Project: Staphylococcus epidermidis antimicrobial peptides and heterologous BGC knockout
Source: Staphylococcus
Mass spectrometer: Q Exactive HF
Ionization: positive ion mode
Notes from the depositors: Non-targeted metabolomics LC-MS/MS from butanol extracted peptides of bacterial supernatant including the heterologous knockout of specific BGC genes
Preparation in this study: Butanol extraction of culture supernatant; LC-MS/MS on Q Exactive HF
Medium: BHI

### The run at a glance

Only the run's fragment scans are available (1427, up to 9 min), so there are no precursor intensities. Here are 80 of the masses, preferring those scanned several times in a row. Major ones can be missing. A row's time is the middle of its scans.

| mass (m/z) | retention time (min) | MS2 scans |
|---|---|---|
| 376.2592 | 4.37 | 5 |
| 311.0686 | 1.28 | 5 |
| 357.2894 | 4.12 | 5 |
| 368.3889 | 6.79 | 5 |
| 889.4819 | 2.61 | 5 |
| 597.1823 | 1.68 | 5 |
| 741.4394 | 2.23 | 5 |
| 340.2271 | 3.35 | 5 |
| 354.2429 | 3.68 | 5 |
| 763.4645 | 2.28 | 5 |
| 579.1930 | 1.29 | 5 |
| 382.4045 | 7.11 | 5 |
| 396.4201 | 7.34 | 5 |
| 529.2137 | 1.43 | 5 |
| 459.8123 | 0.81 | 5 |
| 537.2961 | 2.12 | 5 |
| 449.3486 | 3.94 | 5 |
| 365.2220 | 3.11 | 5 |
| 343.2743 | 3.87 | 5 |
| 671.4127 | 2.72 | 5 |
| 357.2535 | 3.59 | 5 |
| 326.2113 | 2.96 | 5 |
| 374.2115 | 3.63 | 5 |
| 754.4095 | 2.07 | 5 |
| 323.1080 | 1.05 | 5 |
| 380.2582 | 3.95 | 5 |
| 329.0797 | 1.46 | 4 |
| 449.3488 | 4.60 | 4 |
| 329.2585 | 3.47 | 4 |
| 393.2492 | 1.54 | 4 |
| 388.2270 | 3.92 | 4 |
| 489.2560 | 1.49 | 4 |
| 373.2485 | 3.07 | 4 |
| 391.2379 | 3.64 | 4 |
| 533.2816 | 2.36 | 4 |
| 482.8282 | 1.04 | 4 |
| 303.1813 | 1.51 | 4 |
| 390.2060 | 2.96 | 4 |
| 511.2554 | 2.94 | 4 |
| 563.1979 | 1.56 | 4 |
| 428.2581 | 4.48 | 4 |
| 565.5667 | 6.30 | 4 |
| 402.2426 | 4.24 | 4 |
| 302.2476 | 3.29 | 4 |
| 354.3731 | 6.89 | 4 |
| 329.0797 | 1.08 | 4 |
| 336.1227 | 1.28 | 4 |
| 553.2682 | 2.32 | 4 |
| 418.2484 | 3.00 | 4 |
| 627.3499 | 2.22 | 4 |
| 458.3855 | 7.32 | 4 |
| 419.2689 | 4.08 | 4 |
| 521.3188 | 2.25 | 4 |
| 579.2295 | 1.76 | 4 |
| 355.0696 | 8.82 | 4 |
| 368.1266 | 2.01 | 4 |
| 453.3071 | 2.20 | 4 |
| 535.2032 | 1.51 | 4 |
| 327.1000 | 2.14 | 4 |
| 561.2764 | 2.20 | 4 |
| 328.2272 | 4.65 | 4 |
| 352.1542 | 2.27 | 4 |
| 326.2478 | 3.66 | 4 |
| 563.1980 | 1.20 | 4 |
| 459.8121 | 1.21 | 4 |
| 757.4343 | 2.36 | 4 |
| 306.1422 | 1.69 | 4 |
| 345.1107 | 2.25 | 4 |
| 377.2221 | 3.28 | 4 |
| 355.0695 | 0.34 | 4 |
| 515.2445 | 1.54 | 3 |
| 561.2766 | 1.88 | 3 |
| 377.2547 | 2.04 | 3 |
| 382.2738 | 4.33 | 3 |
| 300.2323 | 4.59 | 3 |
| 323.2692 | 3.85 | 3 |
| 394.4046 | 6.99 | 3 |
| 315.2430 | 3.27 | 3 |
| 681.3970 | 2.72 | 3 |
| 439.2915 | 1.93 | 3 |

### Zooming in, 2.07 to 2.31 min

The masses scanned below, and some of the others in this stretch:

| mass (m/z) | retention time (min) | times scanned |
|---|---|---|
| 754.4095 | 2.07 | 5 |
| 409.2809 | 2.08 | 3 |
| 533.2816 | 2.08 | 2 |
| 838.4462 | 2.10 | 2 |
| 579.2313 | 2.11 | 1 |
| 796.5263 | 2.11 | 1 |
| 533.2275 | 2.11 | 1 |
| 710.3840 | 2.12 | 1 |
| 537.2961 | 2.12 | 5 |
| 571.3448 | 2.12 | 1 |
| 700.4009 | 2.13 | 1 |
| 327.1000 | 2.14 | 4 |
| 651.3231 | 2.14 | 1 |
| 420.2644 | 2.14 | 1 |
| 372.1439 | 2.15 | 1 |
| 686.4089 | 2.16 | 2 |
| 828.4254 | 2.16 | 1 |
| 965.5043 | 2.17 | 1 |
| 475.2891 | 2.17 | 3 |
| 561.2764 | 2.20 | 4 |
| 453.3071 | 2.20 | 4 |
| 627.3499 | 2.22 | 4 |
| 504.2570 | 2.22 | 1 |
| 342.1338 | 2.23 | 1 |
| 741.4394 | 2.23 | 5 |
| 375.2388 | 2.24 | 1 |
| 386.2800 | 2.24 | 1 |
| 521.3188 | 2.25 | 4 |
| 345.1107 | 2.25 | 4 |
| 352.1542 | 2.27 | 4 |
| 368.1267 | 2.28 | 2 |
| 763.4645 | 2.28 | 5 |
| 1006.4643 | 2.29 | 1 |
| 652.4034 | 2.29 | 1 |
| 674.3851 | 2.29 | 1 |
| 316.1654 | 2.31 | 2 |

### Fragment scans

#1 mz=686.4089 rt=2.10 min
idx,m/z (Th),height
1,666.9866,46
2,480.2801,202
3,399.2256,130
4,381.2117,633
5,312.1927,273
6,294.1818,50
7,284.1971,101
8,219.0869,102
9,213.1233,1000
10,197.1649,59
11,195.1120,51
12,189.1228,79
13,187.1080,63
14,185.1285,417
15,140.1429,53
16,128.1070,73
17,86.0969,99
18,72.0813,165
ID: By mass alone: 128.1070 C7H14NO+, 86.0969 C5H12N+, 72.0813 C4H10N+.

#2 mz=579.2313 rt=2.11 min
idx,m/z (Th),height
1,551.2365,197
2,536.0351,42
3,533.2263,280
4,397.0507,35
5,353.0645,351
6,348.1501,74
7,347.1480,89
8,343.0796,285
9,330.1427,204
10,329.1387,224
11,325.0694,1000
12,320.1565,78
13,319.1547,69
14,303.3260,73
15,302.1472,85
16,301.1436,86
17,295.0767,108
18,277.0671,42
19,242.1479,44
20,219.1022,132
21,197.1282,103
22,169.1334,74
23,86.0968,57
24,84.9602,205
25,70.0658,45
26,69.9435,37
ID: Formula candidates: C29H36N2NaO9+, score 0.53. If right, neutral C29H36N2O9, [M+Na]+. Assuming C29H36N2NaO9+: assigned ions: 551.2365 C28H36N2NaO8+, 533.2263 C28H34N2NaO7+, 353.0645 C17H14NaO7+, 347.1480 C17H24NaO6+, 343.0796 C16H16NaO7+, 329.1387 C19H21O5+, 325.0694 C16H14NaO6+, 319.1547 C18H23O5+, 301.1436 C18H21O4+, 295.0767 C21H11O2+, 277.0671 C9H13N2O8+, 219.1022 C13H15O3+, 197.1282 C10H17N2O2+, 169.1334 C9H17N2O+, 86.0968 C5H12N+, 70.0658 C4H8N+. Losses from the precursor: CH2O2 to 533.2263.

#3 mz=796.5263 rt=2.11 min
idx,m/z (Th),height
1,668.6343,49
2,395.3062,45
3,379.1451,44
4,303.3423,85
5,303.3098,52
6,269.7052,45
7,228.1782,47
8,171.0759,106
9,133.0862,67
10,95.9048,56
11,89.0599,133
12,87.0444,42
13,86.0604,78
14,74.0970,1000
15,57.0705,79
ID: By mass alone: 133.0862 C6H13O3+, 89.0599 C4H9O2+, 86.0604 C4H8NO+, 74.0970 C4H12N+, 57.0705 C4H9+.

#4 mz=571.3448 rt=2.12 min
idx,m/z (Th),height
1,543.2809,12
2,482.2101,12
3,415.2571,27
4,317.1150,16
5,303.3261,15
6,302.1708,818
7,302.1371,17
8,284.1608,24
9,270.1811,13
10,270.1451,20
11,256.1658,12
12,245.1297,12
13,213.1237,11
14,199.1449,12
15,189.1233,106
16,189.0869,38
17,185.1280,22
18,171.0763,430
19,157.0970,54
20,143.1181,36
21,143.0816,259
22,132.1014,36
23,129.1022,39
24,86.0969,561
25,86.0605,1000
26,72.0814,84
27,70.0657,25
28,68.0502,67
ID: Ion formula probably C26H47N6O8+. Confidence 0.73.
Fragment ions: 302.1708: C11H22N6O4+•; 189.1233: C8H17N2O3+; 171.0763: C7H11N2O3+; 157.0970: C7H13N2O2+; 143.0816: C6H11N2O2+; 86.0969: C5H12N+; 86.0605: C4H8NO+; 72.0814: C4H10N+; 68.0502: C4H6N+

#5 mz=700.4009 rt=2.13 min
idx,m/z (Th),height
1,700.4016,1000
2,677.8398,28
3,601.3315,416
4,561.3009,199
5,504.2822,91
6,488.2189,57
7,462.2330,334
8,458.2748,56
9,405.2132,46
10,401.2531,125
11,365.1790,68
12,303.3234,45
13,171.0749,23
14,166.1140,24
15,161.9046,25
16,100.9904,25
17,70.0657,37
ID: Ion formula probably C33H55N7NaO8+. Confidence 0.78.
Fragment ions: 700.4016: C33H55N7NaO8+ (precursor); 561.3009: C25H42N6NaO7+ (loss of C8H13NO); 365.1790: C12H25N6O7+; 303.3234: C15H39N6+; 171.0749: C5H12N2NaO3+; 70.0657: C4H8N+

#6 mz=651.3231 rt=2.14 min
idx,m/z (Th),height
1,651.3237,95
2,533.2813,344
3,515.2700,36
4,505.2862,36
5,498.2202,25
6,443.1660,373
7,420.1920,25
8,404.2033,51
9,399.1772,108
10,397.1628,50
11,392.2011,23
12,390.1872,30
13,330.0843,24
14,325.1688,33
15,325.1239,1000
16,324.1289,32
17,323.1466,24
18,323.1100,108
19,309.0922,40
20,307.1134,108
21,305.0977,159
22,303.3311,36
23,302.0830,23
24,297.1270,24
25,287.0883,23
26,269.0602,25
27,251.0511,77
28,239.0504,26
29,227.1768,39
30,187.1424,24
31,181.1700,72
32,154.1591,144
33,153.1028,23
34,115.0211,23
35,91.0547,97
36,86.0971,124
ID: By mass alone: 154.1591 C10H20N+, 91.0547 C7H7+, 86.0971 C5H12N+.

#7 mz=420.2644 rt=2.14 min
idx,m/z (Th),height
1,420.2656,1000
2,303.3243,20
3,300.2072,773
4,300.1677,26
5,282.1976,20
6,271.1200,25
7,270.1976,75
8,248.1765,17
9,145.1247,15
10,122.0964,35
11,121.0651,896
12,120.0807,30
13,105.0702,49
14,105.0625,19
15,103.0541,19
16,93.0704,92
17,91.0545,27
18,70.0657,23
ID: Ion formula probably C26H34N3O2+. Confidence 0.68.
Fragment ions: 420.2656: C26H34N3O2+ (precursor); 300.2072: C18H26N3O+ (loss of C8H8O); 270.1976: C17H24N3+ (loss of C9H10O2); 121.0651: C8H9O+; 105.0702: C8H9+; 93.0704: C7H9+

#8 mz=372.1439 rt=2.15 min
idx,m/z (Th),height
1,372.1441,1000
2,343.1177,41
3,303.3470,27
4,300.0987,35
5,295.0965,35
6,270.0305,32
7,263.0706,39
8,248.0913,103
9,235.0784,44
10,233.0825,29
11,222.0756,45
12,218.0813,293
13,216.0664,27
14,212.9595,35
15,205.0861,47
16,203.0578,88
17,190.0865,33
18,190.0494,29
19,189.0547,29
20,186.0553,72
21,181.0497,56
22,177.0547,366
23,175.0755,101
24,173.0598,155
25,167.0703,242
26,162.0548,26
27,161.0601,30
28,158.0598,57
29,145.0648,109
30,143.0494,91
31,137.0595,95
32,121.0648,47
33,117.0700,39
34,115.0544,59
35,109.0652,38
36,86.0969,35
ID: Ion formula probably C20H22NO6+. Confidence 0.81.
Fragment ions: 372.1441: C20H22NO6+ (precursor); 343.1177: C19H19O6+ (loss of CH3N); 295.0965: C18H15O4+ (loss of C2H7NO2); 263.0706: C17H11O3+; 218.0813: C12H12NO3+ (loss of C8H10O3); 216.0664: C12H10NO3+ (loss of C8H12O3); 205.0861: C12H13O3+ (loss of C8H9NO3); 203.0578: C11H9NO3+•; 190.0865: C11H12NO2+ (loss of C9H10O4); 189.0547: C11H9O3+ (loss of C9H13NO3); 186.0553: C11H8NO2+ (loss of C9H14O4); 181.0497: C9H9O4+ (loss of C11H13NO2); 177.0547: C10H9O3+ (loss of C10H13NO3); 175.0755: C11H11O2+ (loss of C9H11NO4); 173.0598: C11H9O2+ (loss of C9H13NO4); 167.0703: C9H11O3+; 162.0548: C9H8NO2+; 161.0601: C10H9O2+; 158.0598: C10H8NO+; 145.0648: C10H9O+; 143.0494: C10H7O+; 137.0595: C8H9O2+; 121.0648: C8H9O+; 117.0700: C9H9+; 115.0544: C9H7+; 109.0652: C7H9O+; 86.0969: C5H12N+

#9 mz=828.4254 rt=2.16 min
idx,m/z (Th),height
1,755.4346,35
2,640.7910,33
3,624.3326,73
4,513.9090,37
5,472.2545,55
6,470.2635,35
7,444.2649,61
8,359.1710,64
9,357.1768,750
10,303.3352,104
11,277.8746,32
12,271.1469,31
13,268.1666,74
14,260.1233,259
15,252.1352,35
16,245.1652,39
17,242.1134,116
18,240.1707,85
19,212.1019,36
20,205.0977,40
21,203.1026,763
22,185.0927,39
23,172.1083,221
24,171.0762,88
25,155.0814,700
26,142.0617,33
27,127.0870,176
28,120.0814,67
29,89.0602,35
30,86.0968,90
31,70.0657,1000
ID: Ion C39H58N9O11+, likely [M+H]+ of C39H57N9O11; structure open. Confidence 0.83. Class: Polypeptides.
Fragment ions: 624.3326: C23H46N9O11+; 472.2545: C23H38NO9+; 444.2649: C28H34N3O2+; 359.1710: C17H27O8+; 268.1666: C13H22N3O3+; 260.1233: C8H16N6O4+•; 242.1134: C10H16N3O4+; 240.1707: C12H22N3O2+; 205.0977: C11H13N2O2+; 203.1026: C8H15N2O4+; 172.1083: C7H14N3O2+; 171.0762: C7H11N2O3+; 155.0814: C7H11N2O2+; 127.0870: C6H11N2O+; 120.0814: C8H10N+; 86.0968: C5H12N+; 70.0657: C4H8N+

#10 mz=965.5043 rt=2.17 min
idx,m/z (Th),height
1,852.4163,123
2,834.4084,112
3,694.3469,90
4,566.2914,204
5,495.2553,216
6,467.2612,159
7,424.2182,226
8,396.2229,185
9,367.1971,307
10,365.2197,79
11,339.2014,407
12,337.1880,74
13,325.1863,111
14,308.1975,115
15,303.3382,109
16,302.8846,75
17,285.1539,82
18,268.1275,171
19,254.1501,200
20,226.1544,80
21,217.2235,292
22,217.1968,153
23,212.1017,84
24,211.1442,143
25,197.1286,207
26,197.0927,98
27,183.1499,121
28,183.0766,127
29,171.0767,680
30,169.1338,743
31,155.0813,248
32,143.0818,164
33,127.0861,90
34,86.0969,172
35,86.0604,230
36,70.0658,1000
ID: By mass alone: 171.0767 C7H11N2O3+, 169.1338 C9H17N2O+, 143.0818 C6H11N2O2+, 86.0969 C5H12N+, 86.0604 C4H8NO+, 70.0658 C4H8N+. Possible markers: 86.0969 (leucine or isoleucine immonium), 70.0658 (proline immonium).

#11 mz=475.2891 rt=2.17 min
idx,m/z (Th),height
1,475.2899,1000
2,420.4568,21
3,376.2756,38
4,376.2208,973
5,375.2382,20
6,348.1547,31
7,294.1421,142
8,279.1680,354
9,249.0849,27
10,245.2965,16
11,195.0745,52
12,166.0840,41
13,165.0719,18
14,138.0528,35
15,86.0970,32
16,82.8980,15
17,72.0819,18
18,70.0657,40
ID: Ion C23H40N4NaO5+, likely [M+Na]+ of C23H40N4O5; structure open. Confidence 0.87.
Fragment ions: 475.2899: C23H40N4NaO5+ (precursor); 376.2208: C18H31N3NaO4+ (loss of C5H9NO); 195.0745: C7H12N2NaO3+; 166.0840: C7H13NNaO2+; 70.0657: C4H8N+

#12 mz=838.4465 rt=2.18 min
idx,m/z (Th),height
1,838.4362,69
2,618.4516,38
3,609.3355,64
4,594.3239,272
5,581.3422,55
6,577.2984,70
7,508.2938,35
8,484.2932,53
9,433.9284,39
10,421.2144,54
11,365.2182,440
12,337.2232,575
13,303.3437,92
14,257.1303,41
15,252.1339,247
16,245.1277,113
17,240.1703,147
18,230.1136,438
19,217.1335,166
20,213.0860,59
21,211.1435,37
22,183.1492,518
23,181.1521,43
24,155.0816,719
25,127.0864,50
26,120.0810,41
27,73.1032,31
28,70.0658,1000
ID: [M+H]+ of C41H59N9O10; a weak lead is CCC(C)C(NC(=O)C1CCCN1C(=O)CNC(=O)C1CCCN1C(=O)C(Cc1ccccc1)NC(=O)C1CCCN1)C(=O)N1CCCC1C(=O)NC(CC(N)=O)C(=O)O or something close to it. Confidence 0.51. Class: Peptidomimetics.
Ranked candidates for C41H59N9O10 [M+H]+: 42% CCC(C)C(NC(=O)C1CCCN1C(=O)CNC(=O)C1CCCN1C(=O)C(Cc1ccccc1)NC(=O)C1CCCN1)C(=O)N1CCCC1C(=O)NC(CC(N)=O)C(=O)O; 3% CC(C)CC(NC(=O)C1CCCN1C(=O)CNC(=O)C1CCCN1C(=O)C(Cc1ccccc1)NC(=O)C1CCCN1)C(=O)N1CCCC1C(=O)NC(CC(N)=O)C(=O)O (in silico); 55% none of these
Fragment ions: 581.3422: C26H45N8O7+; 337.2232: C16H33O7+; 252.1339: C10H16N6O2+•; 245.1277: C12H15N5O+•; 240.1703: C10H20N6O+•; 230.1136: C9H16N3O4+; 217.1335: C13H17N2O+; 183.1492: C10H19N2O+; 155.0816: C7H11N2O2+; 127.0864: C6H11N2O+; 120.0810: C8H10N+; 70.0658: C4H8N+

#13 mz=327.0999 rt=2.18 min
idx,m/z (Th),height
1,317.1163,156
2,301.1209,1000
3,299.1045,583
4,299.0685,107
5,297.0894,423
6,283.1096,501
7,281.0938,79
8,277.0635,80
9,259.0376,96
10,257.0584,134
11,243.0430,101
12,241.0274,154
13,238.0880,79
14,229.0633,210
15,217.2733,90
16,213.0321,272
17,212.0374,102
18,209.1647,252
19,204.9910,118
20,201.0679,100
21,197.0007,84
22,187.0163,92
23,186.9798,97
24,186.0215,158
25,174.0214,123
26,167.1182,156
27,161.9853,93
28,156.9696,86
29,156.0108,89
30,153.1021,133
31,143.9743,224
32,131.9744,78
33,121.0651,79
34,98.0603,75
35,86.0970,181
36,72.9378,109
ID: Reads as iron adduct ion (FeC13H23N2O4+). Confidence 0.86.

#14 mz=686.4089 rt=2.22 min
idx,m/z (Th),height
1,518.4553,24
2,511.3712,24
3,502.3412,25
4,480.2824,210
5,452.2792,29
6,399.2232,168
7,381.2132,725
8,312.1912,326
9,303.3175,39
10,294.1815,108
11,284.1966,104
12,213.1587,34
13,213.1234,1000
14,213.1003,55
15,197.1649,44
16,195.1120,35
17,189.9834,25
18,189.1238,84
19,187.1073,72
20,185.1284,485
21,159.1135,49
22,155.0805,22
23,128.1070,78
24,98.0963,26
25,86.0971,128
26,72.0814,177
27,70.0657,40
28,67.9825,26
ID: By mass alone: 128.1070 C7H14NO+, 86.0971 C5H12N+, 72.0814 C4H10N+.

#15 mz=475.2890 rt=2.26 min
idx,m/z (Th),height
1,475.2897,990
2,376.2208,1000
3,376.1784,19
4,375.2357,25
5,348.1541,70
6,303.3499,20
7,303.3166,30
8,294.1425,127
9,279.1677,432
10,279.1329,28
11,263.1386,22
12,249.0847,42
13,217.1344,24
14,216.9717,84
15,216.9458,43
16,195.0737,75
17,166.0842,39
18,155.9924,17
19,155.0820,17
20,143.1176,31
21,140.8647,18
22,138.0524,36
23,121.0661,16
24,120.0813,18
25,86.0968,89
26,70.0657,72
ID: Ion C23H40N4NaO5+, likely [M+Na]+ of C23H40N4O5; structure open. Confidence 0.86.
Fragment ions: 475.2897: C23H40N4NaO5+ (precursor); 376.2208: C18H31N3NaO4+ (loss of C5H9NO); 348.1541: C15H23N3NaO5+ (loss of C8H17N); 294.1425: C12H21N3NaO4+ (loss of C11H19NO); 279.1677: C10H23N4O5+ (loss of C13H17Na); 249.0847: C10H14N2NaO4+; 86.0968: C5H12N+; 70.0657: C4H8N+

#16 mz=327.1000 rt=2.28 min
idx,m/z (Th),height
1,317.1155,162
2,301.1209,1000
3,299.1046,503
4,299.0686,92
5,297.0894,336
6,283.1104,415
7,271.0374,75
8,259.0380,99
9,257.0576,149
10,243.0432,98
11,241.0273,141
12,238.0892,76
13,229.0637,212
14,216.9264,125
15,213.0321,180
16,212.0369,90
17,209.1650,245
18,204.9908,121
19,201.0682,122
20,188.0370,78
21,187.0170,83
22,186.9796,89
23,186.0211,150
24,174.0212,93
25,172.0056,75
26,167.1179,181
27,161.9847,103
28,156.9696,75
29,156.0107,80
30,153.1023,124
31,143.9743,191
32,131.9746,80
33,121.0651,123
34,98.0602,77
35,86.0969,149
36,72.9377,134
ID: Reads as iron adduct ion (FeC13H23N2O4+). Confidence 0.86.

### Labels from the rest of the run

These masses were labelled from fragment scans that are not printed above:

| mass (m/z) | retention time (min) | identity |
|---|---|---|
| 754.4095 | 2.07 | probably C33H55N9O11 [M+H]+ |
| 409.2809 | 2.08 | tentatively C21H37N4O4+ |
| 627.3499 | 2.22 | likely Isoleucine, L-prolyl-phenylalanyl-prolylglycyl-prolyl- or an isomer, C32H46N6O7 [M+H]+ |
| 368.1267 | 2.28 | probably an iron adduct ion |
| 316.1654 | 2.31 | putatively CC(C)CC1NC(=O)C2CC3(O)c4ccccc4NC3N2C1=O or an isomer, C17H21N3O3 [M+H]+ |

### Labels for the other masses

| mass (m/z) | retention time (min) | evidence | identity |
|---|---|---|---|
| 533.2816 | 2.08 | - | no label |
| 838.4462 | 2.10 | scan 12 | tentatively CCC(C)C(NC(=O)C1CCCN1C(=O)CNC(=O)C1CCCN1C(=O)C(Cc1ccccc1)NC(=O)C1CCCN1)C(=O)N1CCCC1C(=O)NC(CC(N)=O)C(=O)O or an isomer, C41H59N9O10 [M+H]+ |
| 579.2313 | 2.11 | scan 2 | no label |
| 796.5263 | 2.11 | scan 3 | no label |
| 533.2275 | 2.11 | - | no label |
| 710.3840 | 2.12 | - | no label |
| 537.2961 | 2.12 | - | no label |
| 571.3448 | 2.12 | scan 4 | tentatively C26H47N6O8+ |
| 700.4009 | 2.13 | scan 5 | tentatively C33H55N7NaO8+ |
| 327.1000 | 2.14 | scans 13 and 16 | probably an iron adduct ion |
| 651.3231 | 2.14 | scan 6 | no label |
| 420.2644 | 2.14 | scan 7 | tentatively C26H34N3O2+ |
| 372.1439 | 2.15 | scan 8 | tentatively C20H22NO6+ |
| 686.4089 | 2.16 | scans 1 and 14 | no label |
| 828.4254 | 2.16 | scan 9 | probably C39H57N9O11 [M+H]+ |
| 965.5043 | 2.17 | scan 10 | no label |
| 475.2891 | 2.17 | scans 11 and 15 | probably C23H40N4O5 [M+Na]+ |
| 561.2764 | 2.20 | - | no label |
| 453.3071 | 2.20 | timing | probably [M+H]+ of the molecule that gives 475.2891 (C23H40N4O5) |
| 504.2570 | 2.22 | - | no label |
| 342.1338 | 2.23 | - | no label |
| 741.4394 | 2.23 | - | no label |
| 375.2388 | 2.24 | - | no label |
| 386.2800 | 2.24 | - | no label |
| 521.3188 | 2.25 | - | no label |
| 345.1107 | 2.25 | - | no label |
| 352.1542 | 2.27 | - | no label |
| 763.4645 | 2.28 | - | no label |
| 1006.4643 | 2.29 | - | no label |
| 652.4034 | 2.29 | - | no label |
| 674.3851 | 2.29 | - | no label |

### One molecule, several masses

- At 2.17 min, 2 masses probably come from one molecule, C23H40N4O5: 475.2891 [M+Na]+ and 453.3071 [M+H]+.